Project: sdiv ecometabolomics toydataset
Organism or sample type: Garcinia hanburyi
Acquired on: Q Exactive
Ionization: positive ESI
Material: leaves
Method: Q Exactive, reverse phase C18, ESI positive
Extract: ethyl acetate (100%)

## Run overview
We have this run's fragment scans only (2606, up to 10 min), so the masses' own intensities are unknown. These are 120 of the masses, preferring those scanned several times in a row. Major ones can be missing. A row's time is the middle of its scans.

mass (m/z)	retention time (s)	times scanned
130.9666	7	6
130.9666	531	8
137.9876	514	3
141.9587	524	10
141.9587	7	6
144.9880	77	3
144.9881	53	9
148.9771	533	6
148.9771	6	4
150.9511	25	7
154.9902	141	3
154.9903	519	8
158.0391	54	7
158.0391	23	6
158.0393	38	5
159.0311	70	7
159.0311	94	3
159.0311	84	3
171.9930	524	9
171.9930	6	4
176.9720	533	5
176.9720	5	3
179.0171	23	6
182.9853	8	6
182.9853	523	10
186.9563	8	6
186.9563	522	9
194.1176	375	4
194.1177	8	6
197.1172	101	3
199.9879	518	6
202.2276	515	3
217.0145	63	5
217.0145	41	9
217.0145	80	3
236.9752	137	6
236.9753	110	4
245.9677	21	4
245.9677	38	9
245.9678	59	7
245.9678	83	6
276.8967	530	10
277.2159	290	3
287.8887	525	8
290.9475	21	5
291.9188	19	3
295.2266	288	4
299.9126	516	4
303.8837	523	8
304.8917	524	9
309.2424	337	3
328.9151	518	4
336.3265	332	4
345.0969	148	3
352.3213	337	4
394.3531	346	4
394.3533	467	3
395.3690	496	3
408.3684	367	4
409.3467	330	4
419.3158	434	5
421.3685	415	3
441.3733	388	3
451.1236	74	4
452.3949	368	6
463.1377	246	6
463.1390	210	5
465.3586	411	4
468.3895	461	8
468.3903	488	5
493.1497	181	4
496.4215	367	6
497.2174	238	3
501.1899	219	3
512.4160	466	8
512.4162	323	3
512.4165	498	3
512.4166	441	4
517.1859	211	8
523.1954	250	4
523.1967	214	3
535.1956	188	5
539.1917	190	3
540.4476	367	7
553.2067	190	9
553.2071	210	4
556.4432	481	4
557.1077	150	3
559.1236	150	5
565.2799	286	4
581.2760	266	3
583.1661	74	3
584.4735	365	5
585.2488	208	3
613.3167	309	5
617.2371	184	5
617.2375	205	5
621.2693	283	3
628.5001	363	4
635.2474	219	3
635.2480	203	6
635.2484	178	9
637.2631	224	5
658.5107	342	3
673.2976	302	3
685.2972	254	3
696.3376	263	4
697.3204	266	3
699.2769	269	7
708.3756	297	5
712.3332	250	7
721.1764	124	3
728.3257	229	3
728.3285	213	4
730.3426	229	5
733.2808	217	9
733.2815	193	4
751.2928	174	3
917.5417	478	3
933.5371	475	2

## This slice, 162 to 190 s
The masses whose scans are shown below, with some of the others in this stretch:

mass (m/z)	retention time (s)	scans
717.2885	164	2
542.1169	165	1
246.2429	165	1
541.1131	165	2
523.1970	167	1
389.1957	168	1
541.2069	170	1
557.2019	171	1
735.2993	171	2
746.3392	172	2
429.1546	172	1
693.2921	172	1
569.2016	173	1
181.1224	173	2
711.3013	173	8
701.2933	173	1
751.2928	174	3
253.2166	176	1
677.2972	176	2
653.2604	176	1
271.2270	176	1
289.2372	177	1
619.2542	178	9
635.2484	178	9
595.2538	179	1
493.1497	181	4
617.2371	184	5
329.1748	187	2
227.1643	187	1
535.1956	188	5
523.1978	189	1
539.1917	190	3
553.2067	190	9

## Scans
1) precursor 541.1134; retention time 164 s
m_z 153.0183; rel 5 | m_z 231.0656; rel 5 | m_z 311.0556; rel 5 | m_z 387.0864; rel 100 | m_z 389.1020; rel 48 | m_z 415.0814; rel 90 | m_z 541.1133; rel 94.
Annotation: Level 2: Volkensiflavone | C30H20O10 | [M+H]+ | O=C1c2c(O)cc(O)cc2OC(c2ccc(O)cc2)C1c1c(O)cc(O)c2c(=O)cc(-c3ccc(O)cc3)oc12.
Peak formulas, by exact mass: 153.0183 C7H5O4+; 231.0656 C13H11O4+; 311.0556 C17H11O6+; 387.0864 C23H15O6+; 389.1020 C23H17O6+; 415.0814 C24H15O7+; 541.1133 C30H21O10+ precursor

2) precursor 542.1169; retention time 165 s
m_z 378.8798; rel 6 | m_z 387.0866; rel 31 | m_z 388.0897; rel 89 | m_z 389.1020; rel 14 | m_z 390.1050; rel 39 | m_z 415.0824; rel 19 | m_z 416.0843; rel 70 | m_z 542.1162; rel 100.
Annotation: Ion formula C30H21O10+; adduct and structure open. The selected precursor is its M+1 isotope peak.

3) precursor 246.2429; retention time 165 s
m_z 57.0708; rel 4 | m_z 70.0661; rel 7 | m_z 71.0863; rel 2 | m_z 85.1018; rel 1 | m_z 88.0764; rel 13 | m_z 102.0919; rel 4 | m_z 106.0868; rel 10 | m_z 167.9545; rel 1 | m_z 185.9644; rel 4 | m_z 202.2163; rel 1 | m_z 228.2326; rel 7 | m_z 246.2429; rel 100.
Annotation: Ion formula C14H32NO2+; adduct and structure open.
Peak formulas, by exact mass: 57.0708 C4H9+; 71.0863 C5H11+; 85.1018 C6H13+; 202.2163 C12H28NO+; 228.2326 C14H30NO+; 246.2429 C14H32NO2+ precursor

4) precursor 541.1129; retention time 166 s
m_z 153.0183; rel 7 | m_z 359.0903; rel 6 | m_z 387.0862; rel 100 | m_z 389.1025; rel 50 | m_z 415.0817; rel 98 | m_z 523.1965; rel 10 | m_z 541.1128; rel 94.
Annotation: Formula C30H20O10, ion [M+H]+. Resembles Volkensiflavone (O=C1c2c(O)cc(O)cc2OC(c2ccc(O)cc2)C1c1c(O)cc(O)c2c(=O)cc(-c3ccc(O)cc3)oc12) but not peak for peak; possibly an isomer.
Peak formulas, by exact mass: 153.0183 C7H5O4+; 359.0903 C22H15O5+; 387.0862 C23H15O6+; 389.1025 C23H17O6+; 415.0817 C24H15O7+; 541.1128 C30H21O10+ precursor

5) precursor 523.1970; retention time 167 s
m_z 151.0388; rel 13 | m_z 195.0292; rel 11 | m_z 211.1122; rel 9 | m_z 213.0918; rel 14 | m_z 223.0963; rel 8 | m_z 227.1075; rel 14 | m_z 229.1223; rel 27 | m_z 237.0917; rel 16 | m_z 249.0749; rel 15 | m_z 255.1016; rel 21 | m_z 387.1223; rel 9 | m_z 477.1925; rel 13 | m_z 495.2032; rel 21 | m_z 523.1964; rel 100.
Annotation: Ion formula probably C29H31O9+.
Peak formulas, by exact mass: 151.0388 C8H7O3+; 195.0292 C9H7O5+; 211.1122 C15H15O+; 213.0918 C14H13O2+; 223.0963 C12H15O4+; 227.1075 C15H15O2+; 229.1223 C15H17O2+; 237.0917 C16H13O2+; 255.1016 C16H15O3+; 387.1223 C24H19O5+; 477.1925 C28H29O7+; 495.2032 C28H31O8+; 523.1964 C29H31O9+ precursor

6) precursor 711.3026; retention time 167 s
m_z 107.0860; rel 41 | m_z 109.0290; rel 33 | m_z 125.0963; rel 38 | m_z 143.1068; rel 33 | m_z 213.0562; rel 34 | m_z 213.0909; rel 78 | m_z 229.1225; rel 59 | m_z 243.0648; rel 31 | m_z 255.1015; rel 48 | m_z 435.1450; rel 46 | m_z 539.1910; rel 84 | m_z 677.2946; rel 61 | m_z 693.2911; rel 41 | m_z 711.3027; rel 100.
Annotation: Precursor loses H2O to 693.2911. Candidate ion formulas, none certain: C38H47O13+ 0.73. Top candidate: [M+H]+ of C38H46O13. Under C38H47O13+: peaks explained: 693.2911 C38H45O12+, 539.1910 C29H31O10+, 435.1450 C25H23O7+, 255.1015 C16H15O3+, 243.0648 C14H11O4+, 229.1225 C15H17O2+, 213.0909 C14H13O2+, 213.0562 C13H9O3+, 143.1068 C8H15O2+, 125.0963 C8H13O+, 109.0290 C6H5O2+, 107.0860 C8H11+.

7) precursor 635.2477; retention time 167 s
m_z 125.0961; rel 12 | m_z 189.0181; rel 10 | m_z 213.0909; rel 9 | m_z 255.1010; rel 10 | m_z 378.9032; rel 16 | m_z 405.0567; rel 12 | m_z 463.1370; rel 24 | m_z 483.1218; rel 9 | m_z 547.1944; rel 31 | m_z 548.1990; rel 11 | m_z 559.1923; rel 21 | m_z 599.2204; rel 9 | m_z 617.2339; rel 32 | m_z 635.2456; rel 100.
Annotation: Unknown.

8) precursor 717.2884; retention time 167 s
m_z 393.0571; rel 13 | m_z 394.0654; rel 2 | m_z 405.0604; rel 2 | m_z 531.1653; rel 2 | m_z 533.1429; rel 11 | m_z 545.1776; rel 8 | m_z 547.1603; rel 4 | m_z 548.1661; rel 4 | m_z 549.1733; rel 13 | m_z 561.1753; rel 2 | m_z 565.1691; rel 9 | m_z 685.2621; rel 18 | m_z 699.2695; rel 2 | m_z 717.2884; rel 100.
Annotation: Precursor loses CH4O to 685.2621. Candidate ion formulas, none certain: C38H46NaO12+ 0.35.

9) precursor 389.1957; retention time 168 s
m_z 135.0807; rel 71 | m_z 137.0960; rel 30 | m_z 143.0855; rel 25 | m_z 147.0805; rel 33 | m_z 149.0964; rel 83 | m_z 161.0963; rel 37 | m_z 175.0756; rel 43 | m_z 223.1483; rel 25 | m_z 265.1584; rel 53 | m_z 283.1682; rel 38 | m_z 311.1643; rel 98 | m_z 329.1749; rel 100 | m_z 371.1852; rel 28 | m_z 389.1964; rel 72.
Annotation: Ion formula C22H29O6+; adduct and structure open.
Peak formulas, by exact mass: 135.0807 C9H11O+; 137.0960 C9H13O+; 143.0855 C11H11+; 147.0805 C10H11O+; 149.0964 C10H13O+; 161.0963 C11H13O+; 175.0756 C11H11O2+; 223.1483 C17H19+; 265.1584 C19H21O+; 311.1643 C20H23O3+; 329.1749 C20H25O4+; 371.1852 C22H27O5+; 389.1964 C22H29O6+ precursor

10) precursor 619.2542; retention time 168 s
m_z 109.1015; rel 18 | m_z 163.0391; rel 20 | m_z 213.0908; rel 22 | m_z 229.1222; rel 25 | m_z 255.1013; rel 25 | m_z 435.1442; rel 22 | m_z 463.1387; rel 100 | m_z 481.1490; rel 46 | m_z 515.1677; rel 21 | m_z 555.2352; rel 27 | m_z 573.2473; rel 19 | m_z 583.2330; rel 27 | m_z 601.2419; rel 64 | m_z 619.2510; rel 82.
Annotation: Precursor loses 2 H2O to 583.2330. By mass alone: 109.1015 C8H13+. Candidate ion formulas, none certain: C27H43N2O12S+ 0.38; C33H40NaO10+ 0.14.

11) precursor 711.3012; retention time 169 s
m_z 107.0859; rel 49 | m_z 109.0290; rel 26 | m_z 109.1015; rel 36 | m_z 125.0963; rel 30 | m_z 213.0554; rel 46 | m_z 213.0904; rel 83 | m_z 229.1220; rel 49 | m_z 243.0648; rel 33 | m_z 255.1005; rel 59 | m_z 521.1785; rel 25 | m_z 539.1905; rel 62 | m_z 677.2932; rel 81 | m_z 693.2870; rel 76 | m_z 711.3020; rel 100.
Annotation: By mass alone: 109.1015 C8H13+, 109.0290 C6H5O2+, 107.0859 C8H11+. Candidate ion formulas, none certain: C36H48NaO13+ 0.26.

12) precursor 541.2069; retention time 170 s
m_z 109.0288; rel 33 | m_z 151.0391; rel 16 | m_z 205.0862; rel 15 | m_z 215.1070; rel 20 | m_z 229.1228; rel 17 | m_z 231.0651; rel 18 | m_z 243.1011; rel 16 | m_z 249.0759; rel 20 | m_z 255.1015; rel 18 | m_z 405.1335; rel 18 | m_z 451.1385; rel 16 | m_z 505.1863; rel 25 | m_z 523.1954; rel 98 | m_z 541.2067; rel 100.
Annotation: Ion formula probably C29H33O10+.
Peak formulas, by exact mass: 109.0288 C6H5O2+; 151.0391 C8H7O3+; 205.0862 C12H13O3+; 215.1070 C14H15O2+; 229.1228 C15H17O2+; 231.0651 C13H11O4+; 243.1011 C15H15O3+; 249.0759 C13H13O5+; 255.1015 C16H15O3+; 405.1335 C24H21O6+; 451.1385 C25H23O8+; 505.1863 C29H29O8+; 523.1954 C29H31O9+; 541.2067 C29H33O10+ precursor

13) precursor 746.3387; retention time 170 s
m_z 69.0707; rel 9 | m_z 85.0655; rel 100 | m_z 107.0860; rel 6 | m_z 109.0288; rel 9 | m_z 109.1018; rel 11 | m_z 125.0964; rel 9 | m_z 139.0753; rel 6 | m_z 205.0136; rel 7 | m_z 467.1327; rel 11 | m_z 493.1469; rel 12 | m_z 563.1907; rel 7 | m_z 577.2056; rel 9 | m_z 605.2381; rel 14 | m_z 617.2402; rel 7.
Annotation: By mass alone: 109.1018 C8H13+, 109.0288 C6H5O2+, 107.0860 C8H11+, 85.0655 C5H9O+, 69.0707 C5H9+.

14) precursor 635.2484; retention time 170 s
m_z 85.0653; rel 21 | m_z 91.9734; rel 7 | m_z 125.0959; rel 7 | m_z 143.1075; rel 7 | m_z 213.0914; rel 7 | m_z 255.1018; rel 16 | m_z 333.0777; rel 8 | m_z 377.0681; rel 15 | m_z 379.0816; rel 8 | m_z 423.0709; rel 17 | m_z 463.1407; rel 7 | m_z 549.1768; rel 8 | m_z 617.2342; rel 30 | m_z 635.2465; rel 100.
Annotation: By mass alone: 143.1075 C8H15O2+, 85.0653 C5H9O+. Candidate ion formulas, none certain: C33H40NaO11+ 0.32.

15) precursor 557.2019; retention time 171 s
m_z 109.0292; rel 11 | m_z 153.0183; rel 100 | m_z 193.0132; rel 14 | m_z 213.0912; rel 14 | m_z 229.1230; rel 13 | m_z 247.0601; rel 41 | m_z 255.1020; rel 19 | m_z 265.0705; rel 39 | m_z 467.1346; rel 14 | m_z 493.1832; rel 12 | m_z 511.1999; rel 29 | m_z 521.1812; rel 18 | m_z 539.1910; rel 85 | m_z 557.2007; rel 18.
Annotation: Likely formula C29H32O11 ([M+H]+, ion C29H33O11+).
Candidates for C29H32O11 [M+H]+, with the chance of each: Cordyanhydride B, CCC=CC1=C(CC(CC)CC2=C(CC(CC)CC3=C(CCC(=O)O)C(=O)OC3=O)C(=O)OC2=O)C(=O)OC1=O (0.32); other (0.68)
Peak formulas, by exact mass: 109.0292 C6H5O2+; 153.0183 C7H5O4+; 193.0132 C9H5O5+; 213.0912 C14H13O2+; 229.1230 C15H17O2+; 247.0601 C13H11O5+; 255.1020 C16H15O3+; 265.0705 C13H13O6+; 467.1346 C25H23O9+; 511.1999 C28H31O9+; 521.1812 C29H29O9+; 539.1910 C29H31O10+; 557.2007 C29H33O11+ precursor

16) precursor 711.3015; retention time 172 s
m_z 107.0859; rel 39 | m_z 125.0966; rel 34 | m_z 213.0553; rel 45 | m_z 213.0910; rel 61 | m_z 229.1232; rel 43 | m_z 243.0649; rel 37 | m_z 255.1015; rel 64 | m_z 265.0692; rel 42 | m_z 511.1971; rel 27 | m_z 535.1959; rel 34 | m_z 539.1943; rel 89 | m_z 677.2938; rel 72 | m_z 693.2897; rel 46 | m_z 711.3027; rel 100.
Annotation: Precursor loses H2O to 693.2897. By mass alone: 125.0966 C8H13O+, 107.0859 C8H11+. Candidate ion formulas, none certain: C36H48NaO13+ 0.32.

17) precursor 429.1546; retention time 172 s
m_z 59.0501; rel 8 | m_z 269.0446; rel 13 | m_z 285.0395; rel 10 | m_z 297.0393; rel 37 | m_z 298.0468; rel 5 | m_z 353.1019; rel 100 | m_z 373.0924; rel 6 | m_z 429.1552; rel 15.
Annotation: Ion formula probably C23H25O8+.
Peak formulas, by exact mass: 59.0501 C3H7O+; 269.0446 C15H9O5+; 285.0395 C15H9O6+; 297.0393 C16H9O6+; 353.1019 C20H17O6+; 373.0924 C19H17O8+; 429.1552 C23H25O8+ precursor

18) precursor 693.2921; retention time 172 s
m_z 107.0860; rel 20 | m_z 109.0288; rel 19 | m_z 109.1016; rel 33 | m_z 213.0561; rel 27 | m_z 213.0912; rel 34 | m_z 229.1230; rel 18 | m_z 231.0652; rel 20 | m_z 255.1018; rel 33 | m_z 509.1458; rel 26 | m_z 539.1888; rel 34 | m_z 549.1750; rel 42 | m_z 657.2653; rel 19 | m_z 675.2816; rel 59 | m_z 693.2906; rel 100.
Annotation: Precursor loses H2O to 675.2816. Candidate ion formulas, none certain: C36H44F3O10+ 0.85; C36H46NaO12+ 0.11. Top candidate: [M+H]+ of C36H43F3O10. Under C36H44F3O10+: assigned ions: 675.2816 C36H42F3O9+, 657.2653 C36H40F3O8+, 549.1750 C28H28F3O8+, 539.1888 C27H30F3O8+, 509.1458 C25H24F3O8+, 255.1018 C16H15O3+, 231.0652 C13H11O4+, 213.0912 C14H13O2+, 109.1016 C8H13+.

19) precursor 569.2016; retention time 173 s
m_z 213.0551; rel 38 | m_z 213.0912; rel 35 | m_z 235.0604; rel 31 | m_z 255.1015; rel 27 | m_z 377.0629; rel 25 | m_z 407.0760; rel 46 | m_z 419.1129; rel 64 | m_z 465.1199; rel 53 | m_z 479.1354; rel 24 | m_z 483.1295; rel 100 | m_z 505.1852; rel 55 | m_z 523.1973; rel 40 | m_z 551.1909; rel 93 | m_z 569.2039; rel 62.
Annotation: Precursor loses H2O to 551.1909, CH2O2 to 523.1973, CH2O2 + H2O to 505.1852. Candidate ion formulas, none certain: C28H34NaO11+ 0.37.

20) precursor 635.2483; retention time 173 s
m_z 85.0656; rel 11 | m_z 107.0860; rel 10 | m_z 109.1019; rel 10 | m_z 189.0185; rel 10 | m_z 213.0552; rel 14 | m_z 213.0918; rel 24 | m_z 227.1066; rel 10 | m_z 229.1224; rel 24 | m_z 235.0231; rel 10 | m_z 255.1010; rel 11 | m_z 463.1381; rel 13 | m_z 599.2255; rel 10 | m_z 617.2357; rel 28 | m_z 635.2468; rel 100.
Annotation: By mass alone: 109.1019 C8H13+, 107.0860 C8H11+, 85.0656 C5H9O+. Candidate ion formulas, none certain: C33H40NaO11+ 0.42.

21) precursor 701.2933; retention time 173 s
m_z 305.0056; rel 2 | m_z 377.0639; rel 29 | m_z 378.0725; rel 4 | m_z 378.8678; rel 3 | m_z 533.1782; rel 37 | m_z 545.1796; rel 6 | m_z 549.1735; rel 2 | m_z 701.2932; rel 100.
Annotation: Likely formula C38H46O11 ([M+Na]+, ion C38H46NaO11+). This ion alone may not settle the call.
Peak formulas, by exact mass: 377.0639 C19H14NaO7+; 533.1782 C28H30NaO9+; 549.1735 C28H30NaO10+; 701.2932 C38H46NaO11+ precursor

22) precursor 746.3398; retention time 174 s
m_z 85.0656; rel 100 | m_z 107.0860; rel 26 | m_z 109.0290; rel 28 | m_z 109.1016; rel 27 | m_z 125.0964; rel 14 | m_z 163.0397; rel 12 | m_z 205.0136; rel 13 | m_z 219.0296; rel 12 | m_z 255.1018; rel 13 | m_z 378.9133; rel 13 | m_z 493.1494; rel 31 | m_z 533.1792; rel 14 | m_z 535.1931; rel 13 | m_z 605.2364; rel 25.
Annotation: By mass alone: 109.1016 C8H13+, 109.0290 C6H5O2+, 107.0860 C8H11+, 85.0656 C5H9O+.

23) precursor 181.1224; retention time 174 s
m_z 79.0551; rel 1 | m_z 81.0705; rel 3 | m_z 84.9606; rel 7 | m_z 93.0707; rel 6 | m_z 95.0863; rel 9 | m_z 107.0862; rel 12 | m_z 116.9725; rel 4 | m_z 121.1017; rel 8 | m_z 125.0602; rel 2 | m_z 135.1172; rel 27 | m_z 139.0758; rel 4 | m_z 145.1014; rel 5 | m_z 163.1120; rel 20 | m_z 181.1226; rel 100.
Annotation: Putatively Dihydroactinidiolide (C11H16O2, [M+H]+): CC1(C)CCCC2(C)OC(=O)C=C12.
Peak formulas, by exact mass: 79.0551 C6H7+; 81.0705 C6H9+; 93.0707 C7H9+; 95.0863 C7H11+; 107.0862 C8H11+; 121.1017 C9H13+; 125.0602 C7H9O2+; 135.1172 C10H15+; 139.0758 C8H11O2+; 145.1014 C11H13+; 163.1120 C11H15O+; 181.1226 C11H17O2+ precursor

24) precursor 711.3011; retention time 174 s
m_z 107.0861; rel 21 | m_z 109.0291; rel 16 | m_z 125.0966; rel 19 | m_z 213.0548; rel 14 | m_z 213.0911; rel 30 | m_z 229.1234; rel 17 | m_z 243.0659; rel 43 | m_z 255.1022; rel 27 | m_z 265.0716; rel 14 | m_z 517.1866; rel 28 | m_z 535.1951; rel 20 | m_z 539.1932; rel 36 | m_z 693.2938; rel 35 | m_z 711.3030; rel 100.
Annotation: Precursor loses H2O to 693.2938. Candidate ion formulas, none certain: C38H47O13+ 0.77. Top candidate: [M+H]+ of C38H46O13. Under C38H47O13+: fragments: 693.2938 C38H45O12+, 539.1932 C29H31O10+, 535.1951 C30H31O9+, 517.1866 C30H29O8+, 265.0716 C13H13O6+, 255.1022 C16H15O3+, 243.0659 C14H11O4+, 229.1234 C15H17O2+, 213.0911 C14H13O2+, 213.0548 C13H9O3+, 125.0966 C8H13O+, 109.0291 C6H5O2+, 107.0861 C8H11+.

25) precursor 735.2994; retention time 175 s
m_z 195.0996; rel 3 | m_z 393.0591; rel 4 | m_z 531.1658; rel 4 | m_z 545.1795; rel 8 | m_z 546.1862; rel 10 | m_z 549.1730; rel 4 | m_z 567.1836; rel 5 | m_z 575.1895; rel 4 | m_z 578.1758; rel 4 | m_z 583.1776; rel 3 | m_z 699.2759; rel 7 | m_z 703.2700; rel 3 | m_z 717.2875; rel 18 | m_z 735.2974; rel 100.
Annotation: Precursor loses H2O to 717.2875. Candidate ion formulas, none certain: C38H48NaO13+ 0.33.

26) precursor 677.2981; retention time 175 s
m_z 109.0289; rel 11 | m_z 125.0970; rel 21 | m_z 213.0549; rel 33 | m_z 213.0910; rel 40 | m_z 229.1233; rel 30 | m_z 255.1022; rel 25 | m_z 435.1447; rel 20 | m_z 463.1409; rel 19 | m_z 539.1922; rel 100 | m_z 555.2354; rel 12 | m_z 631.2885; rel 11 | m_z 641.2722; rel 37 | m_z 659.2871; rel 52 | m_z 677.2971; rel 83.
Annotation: Ion formula probably C38H45O11+.
Peak formulas, by exact mass: 109.0289 C6H5O2+; 125.0970 C8H13O+; 213.0549 C13H9O3+; 213.0910 C14H13O2+; 229.1233 C15H17O2+; 255.1022 C16H15O3+; 435.1447 C25H23O7+; 463.1409 C26H23O8+; 539.1922 C29H31O10+; 631.2885 C37H43O9+; 659.2871 C38H43O10+; 677.2971 C38H45O11+ precursor

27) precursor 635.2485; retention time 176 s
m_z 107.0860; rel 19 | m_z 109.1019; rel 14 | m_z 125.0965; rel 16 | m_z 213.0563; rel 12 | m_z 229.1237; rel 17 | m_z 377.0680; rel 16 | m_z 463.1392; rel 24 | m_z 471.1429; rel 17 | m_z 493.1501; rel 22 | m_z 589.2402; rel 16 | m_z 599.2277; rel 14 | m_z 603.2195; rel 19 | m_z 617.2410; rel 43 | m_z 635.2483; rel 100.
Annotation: Precursor loses H2O to 617.2410, 2 H2O to 599.2277. By mass alone: 109.1019 C8H13+, 107.0860 C8H11+. Candidate ion formulas, none certain: C34H36N4NaO7+ 0.14.

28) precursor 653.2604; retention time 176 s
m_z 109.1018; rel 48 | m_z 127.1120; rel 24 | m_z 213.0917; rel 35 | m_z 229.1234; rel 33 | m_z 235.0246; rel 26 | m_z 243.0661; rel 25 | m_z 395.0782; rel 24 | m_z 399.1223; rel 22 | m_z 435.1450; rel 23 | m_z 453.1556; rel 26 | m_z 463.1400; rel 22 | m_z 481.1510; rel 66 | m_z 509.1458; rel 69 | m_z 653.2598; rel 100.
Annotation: Ion formula probably C35H41O12+.
Peak formulas, by exact mass: 109.1018 C8H13+; 127.1120 C8H15O+; 213.0917 C14H13O2+; 229.1234 C15H17O2+; 235.0246 C11H7O6+; 243.0661 C14H11O4+; 395.0782 C21H15O8+; 399.1223 C25H19O5+; 435.1450 C25H23O7+; 453.1556 C25H25O8+; 463.1400 C26H23O8+; 481.1510 C26H25O9+; 509.1458 C27H25O10+; 653.2598 C35H41O12+ precursor

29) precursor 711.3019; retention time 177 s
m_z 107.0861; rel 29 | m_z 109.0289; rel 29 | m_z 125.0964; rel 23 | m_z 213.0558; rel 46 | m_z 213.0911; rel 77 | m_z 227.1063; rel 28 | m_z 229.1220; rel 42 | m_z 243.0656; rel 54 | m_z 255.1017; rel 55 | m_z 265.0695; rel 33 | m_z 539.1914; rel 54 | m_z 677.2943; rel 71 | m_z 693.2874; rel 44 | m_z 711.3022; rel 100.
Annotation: By mass alone: 109.0289 C6H5O2+, 107.0861 C8H11+. Candidate ion formulas, none certain: C36H48NaO13+ 0.29.

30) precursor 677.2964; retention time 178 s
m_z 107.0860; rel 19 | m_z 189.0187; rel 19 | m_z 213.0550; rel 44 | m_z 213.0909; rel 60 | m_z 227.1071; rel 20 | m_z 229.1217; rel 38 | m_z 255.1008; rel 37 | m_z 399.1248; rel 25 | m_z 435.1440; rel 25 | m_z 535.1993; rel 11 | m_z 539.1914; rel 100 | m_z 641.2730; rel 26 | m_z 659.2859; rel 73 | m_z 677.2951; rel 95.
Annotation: Ion formula probably C38H45O11+.
Peak formulas, by exact mass: 107.0860 C8H11+; 213.0550 C13H9O3+; 213.0909 C14H13O2+; 227.1071 C15H15O2+; 229.1217 C15H17O2+; 255.1008 C16H15O3+; 399.1248 C25H19O5+; 435.1440 C25H23O7+; 535.1993 C30H31O9+; 539.1914 C29H31O10+; 641.2730 C38H41O9+; 659.2859 C38H43O10+; 677.2951 C38H45O11+ precursor

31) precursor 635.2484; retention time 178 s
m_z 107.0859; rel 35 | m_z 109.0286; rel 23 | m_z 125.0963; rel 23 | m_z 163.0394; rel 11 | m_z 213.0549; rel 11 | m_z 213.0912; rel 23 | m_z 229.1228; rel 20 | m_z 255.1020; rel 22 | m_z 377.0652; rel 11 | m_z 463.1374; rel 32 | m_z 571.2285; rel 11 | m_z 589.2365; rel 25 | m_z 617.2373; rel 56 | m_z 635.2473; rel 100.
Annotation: Ion formula probably C35H39O11+.
Peak formulas, by exact mass: 107.0859 C8H11+; 109.0286 C6H5O2+; 125.0963 C8H13O+; 163.0394 C9H7O3+; 213.0549 C13H9O3+; 213.0912 C14H13O2+; 229.1228 C15H17O2+; 255.1020 C16H15O3+; 377.0652 C21H13O7+; 463.1374 C26H23O8+; 617.2373 C35H37O10+; 635.2473 C35H39O11+ precursor

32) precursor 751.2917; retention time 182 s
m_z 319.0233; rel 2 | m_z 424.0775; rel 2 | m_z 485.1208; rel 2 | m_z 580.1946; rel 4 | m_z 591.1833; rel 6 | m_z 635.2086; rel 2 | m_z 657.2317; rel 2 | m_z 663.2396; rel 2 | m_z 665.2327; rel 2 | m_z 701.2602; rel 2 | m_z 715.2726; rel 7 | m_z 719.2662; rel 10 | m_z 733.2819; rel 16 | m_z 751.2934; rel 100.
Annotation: Precursor loses H2O to 733.2819, CH4O to 719.2662, 2 H2O to 715.2726. Candidate ion formulas, none certain: C35H47N2O16+ 0.17; C38H48NaO14+ 0.11.

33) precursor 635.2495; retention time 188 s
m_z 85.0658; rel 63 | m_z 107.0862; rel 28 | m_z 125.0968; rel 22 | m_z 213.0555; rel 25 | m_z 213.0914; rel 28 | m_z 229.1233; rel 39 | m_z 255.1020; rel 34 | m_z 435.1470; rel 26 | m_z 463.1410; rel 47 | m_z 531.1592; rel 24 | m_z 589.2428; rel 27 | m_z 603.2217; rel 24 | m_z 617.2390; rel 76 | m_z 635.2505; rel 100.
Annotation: Ion formula probably C35H39O11+.
Peak formulas, by exact mass: 85.0658 C5H9O+; 107.0862 C8H11+; 125.0968 C8H13O+; 213.0555 C13H9O3+; 213.0914 C14H13O2+; 229.1233 C15H17O2+; 255.1020 C16H15O3+; 435.1470 C25H23O7+; 463.1410 C26H23O8+; 589.2428 C34H37O9+; 603.2217 C34H35O10+; 617.2390 C35H37O10+; 635.2505 C35H39O11+ precursor

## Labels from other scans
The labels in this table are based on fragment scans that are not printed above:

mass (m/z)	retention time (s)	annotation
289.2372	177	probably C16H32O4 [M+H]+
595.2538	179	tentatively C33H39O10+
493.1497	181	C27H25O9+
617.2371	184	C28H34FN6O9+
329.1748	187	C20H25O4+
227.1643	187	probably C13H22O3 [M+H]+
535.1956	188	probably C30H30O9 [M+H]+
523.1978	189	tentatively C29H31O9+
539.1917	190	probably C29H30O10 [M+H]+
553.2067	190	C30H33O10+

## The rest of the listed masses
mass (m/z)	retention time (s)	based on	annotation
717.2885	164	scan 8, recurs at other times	unknown (perhaps background, or a peak's tail)
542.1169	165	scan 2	perhaps an isotope peak of C30H21O10+
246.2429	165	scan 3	C14H32NO2+
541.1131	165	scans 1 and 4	putatively Volkensiflavone, C30H20O10 [M+H]+
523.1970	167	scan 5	tentatively C29H31O9+
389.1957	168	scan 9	C22H29O6+
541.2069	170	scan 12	tentatively C29H33O10+
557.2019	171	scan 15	probably C29H32O11 [M+H]+
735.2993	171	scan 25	unknown
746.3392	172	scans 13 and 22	unknown
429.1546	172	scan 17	tentatively C23H25O8+
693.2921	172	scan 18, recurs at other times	unknown (perhaps background, or a peak's tail)
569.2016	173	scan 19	unknown
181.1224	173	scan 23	putatively Dihydroactinidiolide, C11H16O2 [M+H]+
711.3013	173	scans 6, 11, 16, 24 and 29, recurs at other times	unknown (perhaps background, or a peak's tail)
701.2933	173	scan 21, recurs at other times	probably C38H46O11 [M+Na]+ (perhaps background, or a peak's tail)
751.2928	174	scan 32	unknown
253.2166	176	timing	probably [M+H-2H2O]+ of the molecule that gives 289.2372 (C16H32O4)
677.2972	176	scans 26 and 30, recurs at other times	tentatively C38H45O11+ (perhaps background, or a peak's tail)
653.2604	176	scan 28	tentatively C35H41O12+
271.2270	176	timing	probably [M+H-H2O]+ of the molecule that gives 289.2372 (C16H32O4)
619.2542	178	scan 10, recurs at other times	unknown (perhaps background, or a peak's tail)
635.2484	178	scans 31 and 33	tentatively C35H39O11+

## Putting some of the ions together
- At 177 s, 3 masses probably come from one molecule, C16H32O4: 289.2372 [M+H]+, 271.2270 [M+H-H2O]+ and 253.2166 [M+H-2H2O]+.